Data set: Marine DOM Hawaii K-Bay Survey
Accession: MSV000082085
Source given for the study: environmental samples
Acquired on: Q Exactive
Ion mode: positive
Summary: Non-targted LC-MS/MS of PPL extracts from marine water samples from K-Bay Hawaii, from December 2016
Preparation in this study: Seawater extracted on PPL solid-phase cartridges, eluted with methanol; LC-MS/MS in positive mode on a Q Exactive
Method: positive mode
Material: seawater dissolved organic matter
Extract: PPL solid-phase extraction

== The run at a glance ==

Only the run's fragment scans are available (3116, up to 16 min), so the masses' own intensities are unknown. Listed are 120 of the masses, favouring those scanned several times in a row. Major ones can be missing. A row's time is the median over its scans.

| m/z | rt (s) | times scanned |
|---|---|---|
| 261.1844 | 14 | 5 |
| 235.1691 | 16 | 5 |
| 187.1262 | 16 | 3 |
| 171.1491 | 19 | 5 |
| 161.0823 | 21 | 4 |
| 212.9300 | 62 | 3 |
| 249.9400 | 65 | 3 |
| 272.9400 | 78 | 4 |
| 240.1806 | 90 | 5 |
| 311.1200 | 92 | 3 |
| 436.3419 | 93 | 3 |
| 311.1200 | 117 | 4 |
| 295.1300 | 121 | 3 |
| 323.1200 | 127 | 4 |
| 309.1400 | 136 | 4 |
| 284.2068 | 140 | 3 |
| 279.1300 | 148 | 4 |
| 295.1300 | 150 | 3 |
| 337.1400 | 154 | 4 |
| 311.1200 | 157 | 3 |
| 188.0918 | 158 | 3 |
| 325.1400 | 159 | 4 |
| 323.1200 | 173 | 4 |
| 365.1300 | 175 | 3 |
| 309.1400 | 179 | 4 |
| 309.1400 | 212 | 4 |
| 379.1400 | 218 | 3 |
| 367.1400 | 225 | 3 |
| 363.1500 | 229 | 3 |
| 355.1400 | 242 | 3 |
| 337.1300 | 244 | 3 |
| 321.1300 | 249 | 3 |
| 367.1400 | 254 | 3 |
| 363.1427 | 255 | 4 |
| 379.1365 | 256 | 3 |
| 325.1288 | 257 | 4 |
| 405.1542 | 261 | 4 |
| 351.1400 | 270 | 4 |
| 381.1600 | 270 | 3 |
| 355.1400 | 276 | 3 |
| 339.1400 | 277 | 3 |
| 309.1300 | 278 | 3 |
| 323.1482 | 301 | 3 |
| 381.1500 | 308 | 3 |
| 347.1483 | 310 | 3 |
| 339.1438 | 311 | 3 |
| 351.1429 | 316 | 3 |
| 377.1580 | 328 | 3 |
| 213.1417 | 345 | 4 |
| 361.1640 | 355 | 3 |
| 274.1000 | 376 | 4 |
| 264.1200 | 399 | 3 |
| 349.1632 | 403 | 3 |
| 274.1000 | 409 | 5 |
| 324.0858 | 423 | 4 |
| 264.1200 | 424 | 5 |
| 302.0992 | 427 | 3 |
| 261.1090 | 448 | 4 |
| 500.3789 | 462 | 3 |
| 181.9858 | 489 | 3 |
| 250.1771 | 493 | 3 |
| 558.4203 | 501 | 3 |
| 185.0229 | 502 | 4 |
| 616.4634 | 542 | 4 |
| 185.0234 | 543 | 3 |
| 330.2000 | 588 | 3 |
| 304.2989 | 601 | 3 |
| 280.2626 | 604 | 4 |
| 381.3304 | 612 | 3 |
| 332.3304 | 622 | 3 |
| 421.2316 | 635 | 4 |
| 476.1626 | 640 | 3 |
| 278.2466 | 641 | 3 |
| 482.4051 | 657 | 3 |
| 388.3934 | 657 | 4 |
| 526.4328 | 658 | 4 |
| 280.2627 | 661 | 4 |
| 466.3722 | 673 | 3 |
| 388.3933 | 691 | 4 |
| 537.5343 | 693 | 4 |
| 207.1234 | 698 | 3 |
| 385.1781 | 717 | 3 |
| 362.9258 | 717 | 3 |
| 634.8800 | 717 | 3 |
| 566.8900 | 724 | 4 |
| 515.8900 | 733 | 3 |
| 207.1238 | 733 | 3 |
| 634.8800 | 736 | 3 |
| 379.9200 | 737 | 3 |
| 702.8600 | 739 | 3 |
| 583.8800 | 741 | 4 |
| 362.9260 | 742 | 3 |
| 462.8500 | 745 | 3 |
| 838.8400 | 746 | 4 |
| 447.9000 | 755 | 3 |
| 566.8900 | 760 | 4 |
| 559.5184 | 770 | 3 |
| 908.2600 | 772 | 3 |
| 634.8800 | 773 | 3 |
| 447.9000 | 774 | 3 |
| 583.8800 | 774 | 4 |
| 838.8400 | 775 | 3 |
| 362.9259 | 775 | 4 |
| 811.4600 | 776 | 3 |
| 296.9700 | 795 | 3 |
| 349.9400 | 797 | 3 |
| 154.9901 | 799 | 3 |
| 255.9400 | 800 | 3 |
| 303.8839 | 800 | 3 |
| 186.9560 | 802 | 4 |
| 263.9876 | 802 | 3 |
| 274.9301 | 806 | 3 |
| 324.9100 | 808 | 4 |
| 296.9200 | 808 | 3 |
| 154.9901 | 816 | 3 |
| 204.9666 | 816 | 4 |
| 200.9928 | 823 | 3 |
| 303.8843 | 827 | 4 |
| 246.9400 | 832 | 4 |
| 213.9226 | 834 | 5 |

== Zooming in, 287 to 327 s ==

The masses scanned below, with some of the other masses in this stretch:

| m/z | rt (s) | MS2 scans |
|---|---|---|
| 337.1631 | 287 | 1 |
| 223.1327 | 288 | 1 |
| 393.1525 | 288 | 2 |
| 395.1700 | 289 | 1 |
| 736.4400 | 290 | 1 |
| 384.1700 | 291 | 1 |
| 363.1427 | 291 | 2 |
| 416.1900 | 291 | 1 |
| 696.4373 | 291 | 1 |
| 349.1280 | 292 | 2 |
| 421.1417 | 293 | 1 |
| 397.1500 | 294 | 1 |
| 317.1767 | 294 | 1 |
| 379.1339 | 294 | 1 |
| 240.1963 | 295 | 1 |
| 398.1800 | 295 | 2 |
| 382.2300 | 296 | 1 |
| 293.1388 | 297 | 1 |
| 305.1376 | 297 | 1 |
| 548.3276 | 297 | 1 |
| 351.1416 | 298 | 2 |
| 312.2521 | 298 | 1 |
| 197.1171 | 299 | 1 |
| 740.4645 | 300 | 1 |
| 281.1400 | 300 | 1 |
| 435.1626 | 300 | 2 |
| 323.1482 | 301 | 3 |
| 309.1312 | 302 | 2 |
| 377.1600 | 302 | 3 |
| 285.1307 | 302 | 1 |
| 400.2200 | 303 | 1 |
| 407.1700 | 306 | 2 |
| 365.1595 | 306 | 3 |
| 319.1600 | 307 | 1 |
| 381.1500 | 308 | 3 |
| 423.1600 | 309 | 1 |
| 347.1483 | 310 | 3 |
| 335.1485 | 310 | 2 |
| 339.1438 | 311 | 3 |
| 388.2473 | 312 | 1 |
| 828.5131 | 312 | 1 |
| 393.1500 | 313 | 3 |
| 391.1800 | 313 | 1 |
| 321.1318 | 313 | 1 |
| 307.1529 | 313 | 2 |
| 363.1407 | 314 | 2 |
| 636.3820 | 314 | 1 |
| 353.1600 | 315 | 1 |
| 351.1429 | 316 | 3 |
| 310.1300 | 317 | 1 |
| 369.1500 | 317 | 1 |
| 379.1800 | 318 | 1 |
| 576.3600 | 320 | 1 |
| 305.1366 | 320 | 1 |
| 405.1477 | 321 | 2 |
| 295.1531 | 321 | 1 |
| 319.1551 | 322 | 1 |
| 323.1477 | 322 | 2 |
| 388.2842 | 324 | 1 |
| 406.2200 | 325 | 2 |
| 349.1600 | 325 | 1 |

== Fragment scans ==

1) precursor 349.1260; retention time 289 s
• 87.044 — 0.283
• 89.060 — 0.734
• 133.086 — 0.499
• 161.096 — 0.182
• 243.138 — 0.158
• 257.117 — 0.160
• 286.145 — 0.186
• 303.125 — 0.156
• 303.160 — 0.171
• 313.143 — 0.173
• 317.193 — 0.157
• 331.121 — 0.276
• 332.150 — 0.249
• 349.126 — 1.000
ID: Low-mass fragments fit 89.060 C4H9O2+, 87.044 C4H7O2+.

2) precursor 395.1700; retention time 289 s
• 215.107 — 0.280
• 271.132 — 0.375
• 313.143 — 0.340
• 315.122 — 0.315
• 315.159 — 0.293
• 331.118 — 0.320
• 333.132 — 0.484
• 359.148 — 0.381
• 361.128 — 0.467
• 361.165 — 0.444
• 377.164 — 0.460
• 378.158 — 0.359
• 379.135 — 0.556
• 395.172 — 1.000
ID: Ion C20H27O8+, likely [M+H]+ of C20H26O8; structure open. (p = 0.70).
Assigned peaks: m/z 215.107 C14H15O2+; m/z 271.132 C17H19O3+; m/z 313.143 C19H21O4+; m/z 315.122 C18H19O5+; m/z 315.159 C19H23O4+; m/z 331.118 C18H19O6+; m/z 333.132 C18H21O6+; m/z 359.148 C20H23O6+; m/z 361.128 C19H21O7+; m/z 395.172 C20H27O8+ precursor

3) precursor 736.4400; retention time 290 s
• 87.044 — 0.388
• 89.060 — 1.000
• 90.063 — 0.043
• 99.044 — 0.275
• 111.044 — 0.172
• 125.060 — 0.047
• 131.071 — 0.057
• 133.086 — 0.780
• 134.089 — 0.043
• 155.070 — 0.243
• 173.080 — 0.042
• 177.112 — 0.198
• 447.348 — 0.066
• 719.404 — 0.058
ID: Low-mass fragments fit 155.070 C8H11O3+, 131.071 C6H11O3+, 111.044 C6H7O2+, 99.044 C5H7O2+, 89.060 C4H9O2+, 87.044 C4H7O2+. Ranked ion formulas (unconfirmed): C36H67NO12P+, score 0.46; C43H62NO9+, score 0.24.

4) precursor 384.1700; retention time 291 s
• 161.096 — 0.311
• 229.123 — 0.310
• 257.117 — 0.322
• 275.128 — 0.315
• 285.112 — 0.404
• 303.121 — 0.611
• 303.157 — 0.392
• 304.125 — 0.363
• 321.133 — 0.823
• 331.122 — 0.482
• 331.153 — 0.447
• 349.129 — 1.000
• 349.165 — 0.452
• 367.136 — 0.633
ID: Probably not a sample metabolite as such: calcium adduct ion, CaC18H29N2O3Na+. (p = 0.63)

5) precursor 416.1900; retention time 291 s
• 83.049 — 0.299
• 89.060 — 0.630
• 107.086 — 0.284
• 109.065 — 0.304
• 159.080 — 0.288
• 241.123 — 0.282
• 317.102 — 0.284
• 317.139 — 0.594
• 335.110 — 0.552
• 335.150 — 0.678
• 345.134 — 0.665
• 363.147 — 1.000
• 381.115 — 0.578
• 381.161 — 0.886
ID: Tentative composition C19H30NO9+. This ion alone may not settle the call. (p = 0.67).
Assigned peaks: m/z 83.049 C5H7O+; m/z 89.060 C4H9O2+; m/z 107.086 C8H11+; m/z 109.065 C7H9O+; m/z 159.080 C11H11O+; m/z 241.123 C16H17O2+; m/z 317.102 C17H17O6+; m/z 317.139 C18H21O5+; m/z 335.150 C18H23O6+; m/z 345.134 C19H21O6+

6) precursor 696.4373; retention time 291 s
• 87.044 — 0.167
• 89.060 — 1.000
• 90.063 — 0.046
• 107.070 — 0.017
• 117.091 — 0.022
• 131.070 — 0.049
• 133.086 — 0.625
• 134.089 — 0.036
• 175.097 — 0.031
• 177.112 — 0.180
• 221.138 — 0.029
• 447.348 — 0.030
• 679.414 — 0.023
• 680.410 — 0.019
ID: [M+NH4]+ of C30H62O16, probably HO-PEG15-OH, OCCOCCOCCOCCOCCOCCOCCOCCOCCOCCOCCOCCOCCOCCOCCO. (p = 0.89). Class: Organooxygen compounds.
Structure candidates for C30H62O16 [M+NH4]+, most likely first: 89% HO-PEG15-OH, OCCOCCOCCOCCOCCOCCOCCOCCOCCOCCOCCOCCOCCOCCOCCO; 11% none of these
Assigned peaks: m/z 87.044 C4H7O2+; m/z 89.060 C4H9O2+; m/z 131.070 C6H11O3+; m/z 133.086 C6H13O3+; m/z 177.112 C8H17O4+

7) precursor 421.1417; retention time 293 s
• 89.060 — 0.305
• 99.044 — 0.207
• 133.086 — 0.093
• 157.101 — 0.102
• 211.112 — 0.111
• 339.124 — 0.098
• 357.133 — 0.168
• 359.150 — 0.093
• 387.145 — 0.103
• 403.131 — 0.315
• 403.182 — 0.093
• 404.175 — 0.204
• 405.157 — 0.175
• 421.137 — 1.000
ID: Neutral losses: H2O to 403.131. Low-mass fragments fit 157.101 C12H13+, 133.086 C6H13O3+, 99.044 C5H7O2+, 89.060 C4H9O2+. Ranked ion formulas (unconfirmed): C21H26O7P+, score 0.36.

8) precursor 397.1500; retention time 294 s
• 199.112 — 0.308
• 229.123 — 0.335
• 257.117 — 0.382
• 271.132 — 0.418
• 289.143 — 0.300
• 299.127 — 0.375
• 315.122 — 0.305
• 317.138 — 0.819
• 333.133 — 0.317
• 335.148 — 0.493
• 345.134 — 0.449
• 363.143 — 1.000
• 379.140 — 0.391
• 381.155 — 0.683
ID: Likely metal adduct ion. (p = 0.77)

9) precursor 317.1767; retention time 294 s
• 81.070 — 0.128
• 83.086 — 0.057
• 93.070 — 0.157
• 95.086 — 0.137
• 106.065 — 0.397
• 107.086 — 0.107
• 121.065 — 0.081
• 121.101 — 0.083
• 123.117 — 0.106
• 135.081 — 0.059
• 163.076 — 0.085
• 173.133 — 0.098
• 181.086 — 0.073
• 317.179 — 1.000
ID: Low-mass fragments fit 173.133 C13H17+, 135.081 C9H11O+, 123.117 C9H15+, 121.101 C9H13+, 107.086 C8H11+, 106.065 C7H8N+, 95.086 C7H11+, 93.070 C7H9+, 83.086 C6H11+, 81.070 C6H9+.

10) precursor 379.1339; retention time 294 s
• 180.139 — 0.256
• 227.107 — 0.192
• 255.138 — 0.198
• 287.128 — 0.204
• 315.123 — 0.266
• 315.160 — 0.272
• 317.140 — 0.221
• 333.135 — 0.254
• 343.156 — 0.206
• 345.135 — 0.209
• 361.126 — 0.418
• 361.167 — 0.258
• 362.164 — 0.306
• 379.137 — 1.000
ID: Probably not a sample metabolite as such: calcium adduct ion, CaC14H29NO6S+. (p = 0.63)

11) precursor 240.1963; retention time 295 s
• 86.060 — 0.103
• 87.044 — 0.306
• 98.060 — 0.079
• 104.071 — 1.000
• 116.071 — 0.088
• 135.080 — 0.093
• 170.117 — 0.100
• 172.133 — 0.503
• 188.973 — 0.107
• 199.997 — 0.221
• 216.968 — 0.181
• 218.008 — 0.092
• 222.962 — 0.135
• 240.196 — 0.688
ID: Ion C14H26NO2+, likely [M+H]+ of C14H25NO2; structure open. (p = 0.79).
Assigned peaks: m/z 86.060 C4H8NO+; m/z 87.044 C4H7O2+; m/z 98.060 C5H8NO+; m/z 104.071 C4H10NO2+; m/z 116.071 C5H10NO2+; m/z 170.117 C9H16NO2+; m/z 172.133 C9H18NO2+; m/z 240.196 C14H26NO2+ precursor

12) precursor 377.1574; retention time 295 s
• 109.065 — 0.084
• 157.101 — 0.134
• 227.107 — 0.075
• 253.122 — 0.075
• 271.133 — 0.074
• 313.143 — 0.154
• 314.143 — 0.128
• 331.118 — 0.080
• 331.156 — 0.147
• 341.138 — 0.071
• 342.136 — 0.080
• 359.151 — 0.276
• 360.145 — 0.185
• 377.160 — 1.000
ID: Ion C20H25O7+, likely [M+H]+ of C20H24O7; structure open. This scan alone may not settle the call. (p = 0.73).
Structure candidates for C20H24O7 [M+H]+, most likely first: 13% Ailanthone, C=C1C(O)C2(O)OCC34C(CC5C(C)=CC(=O)C(O)C5(C)C23)OC(=O)CC14; 87% none of these
Assigned peaks: m/z 109.065 C7H9O+; m/z 157.101 C12H13+; m/z 227.107 C15H15O2+; m/z 253.122 C17H17O2+; m/z 271.133 C17H19O3+; m/z 313.143 C19H21O4+; m/z 331.118 C18H19O6+; m/z 331.156 C19H23O5+; m/z 341.138 C20H21O5+; m/z 377.160 C20H25O7+ precursor

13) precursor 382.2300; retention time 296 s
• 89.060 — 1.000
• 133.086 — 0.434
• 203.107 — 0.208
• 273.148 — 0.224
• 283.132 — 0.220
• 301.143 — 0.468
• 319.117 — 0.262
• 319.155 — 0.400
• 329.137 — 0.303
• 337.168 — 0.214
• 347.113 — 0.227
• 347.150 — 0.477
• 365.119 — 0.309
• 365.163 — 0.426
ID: Low-mass fragments fit 133.086 C6H13O3+, 89.060 C4H9O2+.

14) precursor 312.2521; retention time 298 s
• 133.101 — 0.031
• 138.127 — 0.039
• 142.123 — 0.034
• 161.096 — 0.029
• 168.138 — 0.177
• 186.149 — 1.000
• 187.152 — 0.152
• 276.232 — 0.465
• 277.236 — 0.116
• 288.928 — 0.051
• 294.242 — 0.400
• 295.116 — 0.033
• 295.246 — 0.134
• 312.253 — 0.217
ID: Ion C18H34NO3+, likely [M+H]+ of C18H33NO3; structure open. (p = 0.84).
Assigned peaks: m/z 168.138 C10H18NO+; m/z 186.149 C10H20NO2+; m/z 276.232 C18H30NO+; m/z 294.242 C18H32NO2+; m/z 312.253 C18H34NO3+ precursor

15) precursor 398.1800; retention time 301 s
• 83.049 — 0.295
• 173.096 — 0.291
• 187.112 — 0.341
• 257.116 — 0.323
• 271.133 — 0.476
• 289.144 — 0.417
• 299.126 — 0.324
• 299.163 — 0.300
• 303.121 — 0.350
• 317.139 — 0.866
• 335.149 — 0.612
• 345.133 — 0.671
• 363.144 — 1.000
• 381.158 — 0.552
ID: Ion C19H28NO8+, likely [M+NH4]+ of C19H24O8; structure open. (p = 0.94).
Assigned peaks: m/z 83.049 C5H7O+; m/z 173.096 C12H13O+; m/z 187.112 C13H15O+; m/z 257.116 C16H17O3+; m/z 271.133 C17H19O3+; m/z 289.144 C17H21O4+; m/z 317.139 C18H21O5+; m/z 335.149 C18H23O6+; m/z 345.133 C19H21O6+; m/z 363.144 C19H23O7+

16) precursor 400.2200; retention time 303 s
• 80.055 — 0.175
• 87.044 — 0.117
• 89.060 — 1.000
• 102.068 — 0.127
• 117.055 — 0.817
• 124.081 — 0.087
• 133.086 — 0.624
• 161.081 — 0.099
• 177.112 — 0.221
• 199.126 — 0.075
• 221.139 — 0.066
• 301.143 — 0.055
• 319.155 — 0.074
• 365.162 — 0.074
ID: Low-mass fragments fit 133.086 C6H13O3+, 117.055 C5H9O3+, 89.060 C4H9O2+, 87.044 C4H7O2+.

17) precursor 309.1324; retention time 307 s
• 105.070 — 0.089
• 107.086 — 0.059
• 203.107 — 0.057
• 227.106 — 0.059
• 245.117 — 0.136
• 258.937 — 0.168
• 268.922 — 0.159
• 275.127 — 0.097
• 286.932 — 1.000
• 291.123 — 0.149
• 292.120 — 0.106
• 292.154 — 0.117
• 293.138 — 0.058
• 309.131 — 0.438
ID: Ion C16H21O6+, likely [M+H]+ of C16H20O6; structure open. Some main peaks are unassigned, so the spectrum may be mixed.

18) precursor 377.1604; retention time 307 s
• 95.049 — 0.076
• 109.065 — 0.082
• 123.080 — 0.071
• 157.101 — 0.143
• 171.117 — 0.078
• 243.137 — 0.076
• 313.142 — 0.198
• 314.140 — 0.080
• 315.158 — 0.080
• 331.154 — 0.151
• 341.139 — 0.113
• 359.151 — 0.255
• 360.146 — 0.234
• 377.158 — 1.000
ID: Tentative composition C20H25O7+. (p = 0.71).
Structure candidates for C20H24O7 [M+H]+, most likely first: 34% Ailanthone, C=C1C(O)C2(O)OCC34C(CC5C(C)=CC(=O)C(O)C5(C)C23)OC(=O)CC14; 9% Shinjudilactone, CC1=CC(=O)C(O)C2(C)C1CC1OC(=O)CC3C(C)C4(O)C(=O)OCC13C42; 57% none of these
Assigned peaks: m/z 95.049 C6H7O+; m/z 109.065 C7H9O+; m/z 123.080 C8H11O+; m/z 157.101 C12H13+; m/z 171.117 C13H15+; m/z 243.137 C16H19O2+; m/z 313.142 C19H21O4+; m/z 315.158 C19H23O4+; m/z 331.154 C19H23O5+; m/z 341.139 C20H21O5+; m/z 359.151 C20H23O6+; m/z 377.158 C20H25O7+ precursor

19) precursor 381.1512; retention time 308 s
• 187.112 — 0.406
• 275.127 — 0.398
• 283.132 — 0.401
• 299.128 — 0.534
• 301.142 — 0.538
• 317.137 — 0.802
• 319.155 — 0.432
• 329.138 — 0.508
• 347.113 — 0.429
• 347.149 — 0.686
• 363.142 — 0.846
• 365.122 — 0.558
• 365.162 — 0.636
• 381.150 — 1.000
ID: Neutral losses: H2O to 363.142, CH2O2 + H2O to 317.137.

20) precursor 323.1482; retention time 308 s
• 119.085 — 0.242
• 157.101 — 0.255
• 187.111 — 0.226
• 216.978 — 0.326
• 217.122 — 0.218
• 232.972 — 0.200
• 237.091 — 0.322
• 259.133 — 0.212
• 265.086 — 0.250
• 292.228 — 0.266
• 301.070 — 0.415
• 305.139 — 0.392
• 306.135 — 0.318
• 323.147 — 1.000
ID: Ion formula C17H23O6+; adduct and structure open. (p = 0.93).
Assigned peaks: m/z 119.085 C9H11+; m/z 157.101 C12H13+; m/z 187.111 C13H15O+; m/z 217.122 C14H17O2+; m/z 237.091 C16H13O2+; m/z 259.133 C16H19O3+; m/z 305.139 C17H21O5+; m/z 323.147 C17H23O6+ precursor

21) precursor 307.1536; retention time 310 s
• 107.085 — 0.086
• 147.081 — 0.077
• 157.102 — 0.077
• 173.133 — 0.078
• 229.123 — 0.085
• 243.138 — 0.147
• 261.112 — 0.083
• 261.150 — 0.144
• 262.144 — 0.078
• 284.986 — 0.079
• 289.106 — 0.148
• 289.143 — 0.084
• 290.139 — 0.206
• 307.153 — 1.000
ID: Ion formula C17H23O5+; adduct and structure open. (p = 0.98).
Assigned peaks: m/z 107.085 C8H11+; m/z 147.081 C10H11O+; m/z 157.102 C12H13+; m/z 173.133 C13H17+; m/z 229.123 C15H17O2+; m/z 243.138 C16H19O2+; m/z 261.112 C15H17O4+; m/z 261.150 C16H21O3+; m/z 289.143 C17H21O4+; m/z 307.153 C17H23O5+ precursor

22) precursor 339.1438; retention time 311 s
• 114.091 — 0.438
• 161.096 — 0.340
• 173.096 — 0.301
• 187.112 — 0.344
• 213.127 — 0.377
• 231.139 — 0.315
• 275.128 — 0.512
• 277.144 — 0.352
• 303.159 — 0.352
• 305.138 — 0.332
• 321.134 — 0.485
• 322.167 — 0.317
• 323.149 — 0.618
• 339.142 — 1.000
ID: Neutral losses: H2O to 321.134, CH2O2 + H2O to 275.128. Low-mass fragments fit 114.091 C6H12NO+. Ranked ion formulas (unconfirmed): C18H19N4O3+, score 0.08.

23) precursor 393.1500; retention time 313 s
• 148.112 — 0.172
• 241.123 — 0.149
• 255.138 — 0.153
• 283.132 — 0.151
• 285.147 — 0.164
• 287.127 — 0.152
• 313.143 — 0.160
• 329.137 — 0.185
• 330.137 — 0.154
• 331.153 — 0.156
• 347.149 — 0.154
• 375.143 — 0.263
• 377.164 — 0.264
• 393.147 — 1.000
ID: Low-mass fragments fit 148.112 C10H14N+.

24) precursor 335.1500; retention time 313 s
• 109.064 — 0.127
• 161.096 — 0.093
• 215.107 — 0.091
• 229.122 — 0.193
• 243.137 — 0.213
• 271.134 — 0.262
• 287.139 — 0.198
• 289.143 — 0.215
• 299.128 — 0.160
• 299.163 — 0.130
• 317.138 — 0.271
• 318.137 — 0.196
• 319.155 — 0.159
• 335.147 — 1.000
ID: Neutral losses: CH2O2 + H2O to 271.134.

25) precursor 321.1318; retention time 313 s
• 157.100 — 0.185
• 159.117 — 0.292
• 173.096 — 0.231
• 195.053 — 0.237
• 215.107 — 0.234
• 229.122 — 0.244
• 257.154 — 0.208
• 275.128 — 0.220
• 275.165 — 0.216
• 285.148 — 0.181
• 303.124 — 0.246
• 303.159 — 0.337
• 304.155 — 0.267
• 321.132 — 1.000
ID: Tentative composition C17H21O6+. (p = 0.64).
Assigned peaks: m/z 157.100 C12H13+; m/z 159.117 C12H15+; m/z 173.096 C12H13O+; m/z 215.107 C14H15O2+; m/z 229.122 C15H17O2+; m/z 275.128 C16H19O4+; m/z 303.124 C17H19O5+; m/z 321.132 C17H21O6+ precursor

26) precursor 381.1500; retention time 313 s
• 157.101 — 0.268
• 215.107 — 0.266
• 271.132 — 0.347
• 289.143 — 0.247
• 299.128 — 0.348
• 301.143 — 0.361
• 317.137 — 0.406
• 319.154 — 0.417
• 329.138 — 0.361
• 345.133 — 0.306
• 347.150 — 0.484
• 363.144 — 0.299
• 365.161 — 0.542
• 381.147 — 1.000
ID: Low-mass fragments fit 157.101 C12H13+.

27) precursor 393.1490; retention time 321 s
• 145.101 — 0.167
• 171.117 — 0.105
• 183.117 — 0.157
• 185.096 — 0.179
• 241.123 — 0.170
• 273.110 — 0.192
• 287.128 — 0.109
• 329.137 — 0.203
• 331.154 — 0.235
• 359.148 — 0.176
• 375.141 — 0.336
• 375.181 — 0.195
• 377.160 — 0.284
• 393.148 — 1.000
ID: Likely metal adduct ion. (p = 0.66)

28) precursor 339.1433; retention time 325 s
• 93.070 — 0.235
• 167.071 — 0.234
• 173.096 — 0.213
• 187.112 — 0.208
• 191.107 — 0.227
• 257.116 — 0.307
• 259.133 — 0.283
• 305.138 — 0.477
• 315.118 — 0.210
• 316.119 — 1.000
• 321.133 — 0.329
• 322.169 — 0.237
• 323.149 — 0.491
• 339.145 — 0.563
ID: Tentative composition C17H23O7+. (p = 0.83).
Structure candidates for C17H22O7 [M+H]+, most likely first: 6% CC(=O)OC1C2(C)C(=O)OCC2(C)C2(O)CCC3(C)OC(=O)CC132; 4% C=C1CC(O)C2C(OC(=O)C2(O)COC(C)=O)C2C(C)C(=O)CC12; 90% none of these
Assigned peaks: m/z 93.070 C7H9+; m/z 167.071 C9H11O3+; m/z 173.096 C12H13O+; m/z 187.112 C13H15O+; m/z 191.107 C12H15O2+; m/z 257.116 C16H17O3+; m/z 259.133 C16H19O3+; m/z 321.133 C17H21O6+; m/z 339.145 C17H23O7+ precursor

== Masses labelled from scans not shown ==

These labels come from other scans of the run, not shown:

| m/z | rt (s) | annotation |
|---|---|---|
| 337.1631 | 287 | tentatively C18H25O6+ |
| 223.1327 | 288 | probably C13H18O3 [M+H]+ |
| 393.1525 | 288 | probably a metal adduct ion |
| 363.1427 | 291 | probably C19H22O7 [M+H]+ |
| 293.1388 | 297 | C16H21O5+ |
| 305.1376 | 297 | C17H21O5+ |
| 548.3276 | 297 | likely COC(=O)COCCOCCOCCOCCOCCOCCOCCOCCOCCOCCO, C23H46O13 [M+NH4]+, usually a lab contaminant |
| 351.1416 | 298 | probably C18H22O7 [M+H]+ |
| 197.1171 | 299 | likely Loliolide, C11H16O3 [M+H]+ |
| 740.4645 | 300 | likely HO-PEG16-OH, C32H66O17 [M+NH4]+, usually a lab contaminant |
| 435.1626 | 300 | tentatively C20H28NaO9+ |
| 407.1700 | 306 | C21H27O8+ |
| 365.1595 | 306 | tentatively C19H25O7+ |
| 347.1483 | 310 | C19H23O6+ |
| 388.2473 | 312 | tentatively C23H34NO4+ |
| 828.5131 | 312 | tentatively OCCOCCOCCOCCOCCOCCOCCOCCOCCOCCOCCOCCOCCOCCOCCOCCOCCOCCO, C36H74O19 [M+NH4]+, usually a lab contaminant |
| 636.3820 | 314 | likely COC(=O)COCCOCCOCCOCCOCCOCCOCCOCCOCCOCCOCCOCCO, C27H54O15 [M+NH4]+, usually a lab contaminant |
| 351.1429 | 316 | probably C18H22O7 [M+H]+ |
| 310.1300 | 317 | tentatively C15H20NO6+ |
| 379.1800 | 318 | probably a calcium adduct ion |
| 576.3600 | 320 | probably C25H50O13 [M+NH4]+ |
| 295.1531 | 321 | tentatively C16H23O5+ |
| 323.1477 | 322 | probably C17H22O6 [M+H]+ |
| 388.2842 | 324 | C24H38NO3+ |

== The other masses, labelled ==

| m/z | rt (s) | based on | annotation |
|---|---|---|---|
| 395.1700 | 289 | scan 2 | probably C20H26O8 [M+H]+ |
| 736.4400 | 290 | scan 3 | no label |
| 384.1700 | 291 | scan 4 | probably a calcium adduct ion |
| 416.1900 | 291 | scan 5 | tentatively C19H30NO9+ |
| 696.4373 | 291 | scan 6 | likely HO-PEG15-OH, C30H62O16 [M+NH4]+, usually a lab contaminant |
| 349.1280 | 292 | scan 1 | no label |
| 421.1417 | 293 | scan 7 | no label |
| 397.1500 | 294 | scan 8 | probably a metal adduct ion |
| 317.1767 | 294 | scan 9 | no label |
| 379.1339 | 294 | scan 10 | probably a calcium adduct ion |
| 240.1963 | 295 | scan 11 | probably C14H25NO2 [M+H]+ |
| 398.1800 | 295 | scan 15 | probably C19H24O8 [M+NH4]+ |
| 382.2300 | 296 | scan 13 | no label |
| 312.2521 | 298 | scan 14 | probably C18H33NO3 [M+H]+ |
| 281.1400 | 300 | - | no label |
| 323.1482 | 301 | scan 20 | C17H23O6+ |
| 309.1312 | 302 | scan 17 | probably C16H20O6 [M+H]+ (the spectrum may be mixed) |
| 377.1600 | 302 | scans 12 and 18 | probably C20H24O7 [M+H]+ |
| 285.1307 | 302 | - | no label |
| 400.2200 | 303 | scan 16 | no label |
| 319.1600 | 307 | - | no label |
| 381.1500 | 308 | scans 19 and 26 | no label |
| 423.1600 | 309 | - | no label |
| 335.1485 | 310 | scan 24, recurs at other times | no label (perhaps background, or a peak's tail) |
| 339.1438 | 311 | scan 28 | tentatively C17H23O7+ |
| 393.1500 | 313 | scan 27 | probably a metal adduct ion |
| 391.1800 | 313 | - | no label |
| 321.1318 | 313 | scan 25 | tentatively C17H21O6+ |
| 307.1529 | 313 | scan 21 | C17H23O5+ |
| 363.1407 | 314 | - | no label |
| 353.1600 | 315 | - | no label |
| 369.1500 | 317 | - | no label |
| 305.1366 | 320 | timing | probably [M+H-H2O]+ of the molecule that gives 323.1477 (C17H22O6) |
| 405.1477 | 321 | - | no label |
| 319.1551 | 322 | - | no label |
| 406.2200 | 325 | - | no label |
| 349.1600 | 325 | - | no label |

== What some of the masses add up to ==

- At 322 s, 2 masses probably come from one molecule, C17H22O6: 323.1477 [M+H]+ and 305.1366 [M+H-H2O]+.